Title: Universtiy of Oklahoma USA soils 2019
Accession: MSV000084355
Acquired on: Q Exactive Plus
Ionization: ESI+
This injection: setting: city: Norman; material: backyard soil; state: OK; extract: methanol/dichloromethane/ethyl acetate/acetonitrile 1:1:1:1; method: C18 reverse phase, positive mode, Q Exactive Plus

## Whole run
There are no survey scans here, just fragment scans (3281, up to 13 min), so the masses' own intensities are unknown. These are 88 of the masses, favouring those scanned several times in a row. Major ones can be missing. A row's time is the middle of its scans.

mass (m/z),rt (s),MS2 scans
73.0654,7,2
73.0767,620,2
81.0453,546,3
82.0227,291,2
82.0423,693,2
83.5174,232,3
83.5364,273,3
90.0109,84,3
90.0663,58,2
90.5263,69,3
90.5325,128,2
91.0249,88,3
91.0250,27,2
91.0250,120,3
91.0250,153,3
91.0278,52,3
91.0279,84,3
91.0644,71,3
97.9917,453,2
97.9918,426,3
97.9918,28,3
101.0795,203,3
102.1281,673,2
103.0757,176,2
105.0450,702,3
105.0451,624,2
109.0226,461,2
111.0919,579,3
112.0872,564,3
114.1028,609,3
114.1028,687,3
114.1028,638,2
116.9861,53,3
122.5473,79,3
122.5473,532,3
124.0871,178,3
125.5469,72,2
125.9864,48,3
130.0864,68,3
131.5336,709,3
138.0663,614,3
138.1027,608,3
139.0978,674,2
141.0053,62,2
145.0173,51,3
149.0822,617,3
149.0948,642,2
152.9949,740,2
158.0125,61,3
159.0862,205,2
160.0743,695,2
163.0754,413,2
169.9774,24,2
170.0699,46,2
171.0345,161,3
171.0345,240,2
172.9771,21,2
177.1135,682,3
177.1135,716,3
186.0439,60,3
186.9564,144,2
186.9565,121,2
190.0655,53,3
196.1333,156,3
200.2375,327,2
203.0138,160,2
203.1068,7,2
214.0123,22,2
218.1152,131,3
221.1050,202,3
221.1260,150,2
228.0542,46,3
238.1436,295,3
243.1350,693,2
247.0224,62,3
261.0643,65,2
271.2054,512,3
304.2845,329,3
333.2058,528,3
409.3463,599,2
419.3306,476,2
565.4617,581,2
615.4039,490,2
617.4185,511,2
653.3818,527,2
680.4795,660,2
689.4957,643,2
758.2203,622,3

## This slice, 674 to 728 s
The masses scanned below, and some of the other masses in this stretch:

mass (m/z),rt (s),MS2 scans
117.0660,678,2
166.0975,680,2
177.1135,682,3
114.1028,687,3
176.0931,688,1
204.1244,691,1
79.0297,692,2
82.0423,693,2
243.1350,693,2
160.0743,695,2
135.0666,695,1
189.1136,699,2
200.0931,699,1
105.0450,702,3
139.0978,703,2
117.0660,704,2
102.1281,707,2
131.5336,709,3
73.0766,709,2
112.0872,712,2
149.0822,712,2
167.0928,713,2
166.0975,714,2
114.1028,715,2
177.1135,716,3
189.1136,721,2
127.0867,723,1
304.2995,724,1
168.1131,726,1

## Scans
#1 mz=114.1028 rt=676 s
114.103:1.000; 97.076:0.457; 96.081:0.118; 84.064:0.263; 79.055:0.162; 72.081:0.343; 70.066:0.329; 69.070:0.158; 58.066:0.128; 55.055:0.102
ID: Fragments: 97.076 C5H9N2+, 72.081 C4H10N+, 70.066 C4H8N+. Composition C5H12N3+; not identified further. (p = 0.99)

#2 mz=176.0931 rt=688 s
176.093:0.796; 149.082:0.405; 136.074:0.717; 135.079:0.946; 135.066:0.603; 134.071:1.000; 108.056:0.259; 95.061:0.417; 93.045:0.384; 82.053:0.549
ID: Fragments: 135.066 C6H7N4+, 134.071 C7H8N3+. Composition C8H10N5+; not identified further. (p = 0.99)

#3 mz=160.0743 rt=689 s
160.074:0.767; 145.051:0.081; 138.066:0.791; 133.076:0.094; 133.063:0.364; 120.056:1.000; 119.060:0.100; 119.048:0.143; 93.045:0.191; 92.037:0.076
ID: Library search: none. No confident formula. Mass differences fit HCN to 133.063. By mass alone: 120.056 C6H6N3+, 119.060 C7H7N2+, 93.045 C5H5N2+.

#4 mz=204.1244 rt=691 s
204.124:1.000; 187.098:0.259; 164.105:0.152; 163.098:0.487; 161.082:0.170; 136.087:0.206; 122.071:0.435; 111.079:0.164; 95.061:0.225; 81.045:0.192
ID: Peaks explained: 187.098 C10H11N4+, 163.098 C8H11N4+, 122.071 C6H8N3+. Composition C10H14N5+; not identified further. (p = 1.00)

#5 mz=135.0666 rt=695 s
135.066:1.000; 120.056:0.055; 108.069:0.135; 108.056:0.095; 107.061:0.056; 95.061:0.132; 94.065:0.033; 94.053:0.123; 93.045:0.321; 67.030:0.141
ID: Assigned product ions: 93.045 C5H5N2+, 67.030 C3H3N2+. Ion C6H7N4+, likely [M+H]+ of C6H6N4; structure open. (p = 0.88)

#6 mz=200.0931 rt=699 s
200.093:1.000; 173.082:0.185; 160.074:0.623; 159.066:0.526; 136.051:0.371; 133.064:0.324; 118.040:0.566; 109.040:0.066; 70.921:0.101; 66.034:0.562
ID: Fragments: 173.082 C9H9N4+, 159.066 C8H7N4+, 118.040 C6H4N3+, 66.034 C4H4N+. Composition C10H10N5+; not identified further. (p = 1.00)

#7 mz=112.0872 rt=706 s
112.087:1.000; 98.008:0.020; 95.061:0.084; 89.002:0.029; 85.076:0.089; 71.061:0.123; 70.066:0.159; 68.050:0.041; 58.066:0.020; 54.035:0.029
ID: Assigned ions: 71.061 C3H7N2+, 70.066 C4H8N+. Composition C5H10N3+; not identified further. (p = 1.00)

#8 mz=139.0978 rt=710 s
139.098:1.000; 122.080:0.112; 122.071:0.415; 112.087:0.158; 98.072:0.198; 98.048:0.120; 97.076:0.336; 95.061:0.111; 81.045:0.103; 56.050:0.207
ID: Peaks explained: 122.071 C6H8N3+, 97.076 C5H9N2+, 56.050 C3H6N+. Composition C6H11N4+; not identified further. (p = 1.00)

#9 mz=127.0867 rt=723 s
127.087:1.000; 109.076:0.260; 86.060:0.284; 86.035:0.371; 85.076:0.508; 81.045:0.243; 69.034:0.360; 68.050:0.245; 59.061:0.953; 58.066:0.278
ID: Peaks explained: 86.060 C4H8NO+, 85.076 C4H9N2+, 69.034 C4H5O+, 59.061 C2H7N2+. Ion C6H11N2O+, likely [M+H]+ of C6H10N2O; structure open. (p = 0.90).
Structure candidates for C6H10N2O [M+H]+, most likely first:
- 0.08 CC=CC(=O)NC(C)=N (in silico)
- 0.06 2,6-dimethyl-4,5-dihydropyrimidin-4-ol, CC1=NC(C)=NC(O)C1
- 0.05 2-methyl-1,4,5,6-tetrahydro-1,3-diazepin-7-one, CC1=NCCCC(=O)N1
- 0.05 N-(methyliminomethyl)but-2-enamide, CC=CC(=O)NC=NC
- 0.76 none of these

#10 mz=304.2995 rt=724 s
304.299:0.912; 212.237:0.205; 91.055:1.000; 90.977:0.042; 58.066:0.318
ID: Assigned ions: 212.237 C14H30N+, 91.055 C7H7+, 58.066 C3H8N+. [M]+ of C21H38N: Benzododecinium, CCCCCCCCCCCC[N+](C)(C)Cc1ccccc1, or an isomer much like it. (p = 0.96).
Structure candidates for C21H38N [M]+, most likely first:
- 0.48 Benzododecinium, CCCCCCCCCCCC[N+](C)(C)Cc1ccccc1
- 0.52 none of these

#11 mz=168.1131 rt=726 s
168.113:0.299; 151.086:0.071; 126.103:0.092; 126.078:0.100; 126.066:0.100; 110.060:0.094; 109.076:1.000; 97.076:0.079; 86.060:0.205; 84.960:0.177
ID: Fragment formulas: 126.066 C5H8N3O+, 110.060 C6H8NO+, 109.076 C6H9N2+, 86.060 C4H8NO+. Composition C8H14N3O+; not identified further. (p = 0.98)

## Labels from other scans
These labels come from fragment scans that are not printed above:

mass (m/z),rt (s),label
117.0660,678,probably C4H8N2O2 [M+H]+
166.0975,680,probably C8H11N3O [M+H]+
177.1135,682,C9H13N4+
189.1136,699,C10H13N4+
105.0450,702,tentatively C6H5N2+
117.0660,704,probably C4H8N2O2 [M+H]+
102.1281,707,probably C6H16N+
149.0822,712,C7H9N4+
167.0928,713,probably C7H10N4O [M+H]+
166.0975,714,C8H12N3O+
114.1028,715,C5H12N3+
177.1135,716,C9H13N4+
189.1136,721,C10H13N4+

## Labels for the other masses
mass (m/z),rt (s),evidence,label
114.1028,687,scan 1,C5H12N3+
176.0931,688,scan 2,C8H10N5+
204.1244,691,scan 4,C10H14N5+
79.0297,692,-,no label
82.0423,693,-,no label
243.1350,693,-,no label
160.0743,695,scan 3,no label
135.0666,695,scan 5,probably C6H6N4 [M+H]+
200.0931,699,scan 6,C10H10N5+
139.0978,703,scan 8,C6H11N4+
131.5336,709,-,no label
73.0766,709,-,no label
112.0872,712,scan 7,C5H10N3+
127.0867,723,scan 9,probably C6H10N2O [M+H]+
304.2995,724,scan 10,"Benzododecinium or an isomer, C21H38N [M]+, usually a lab contaminant"
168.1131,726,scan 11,C8H14N3O+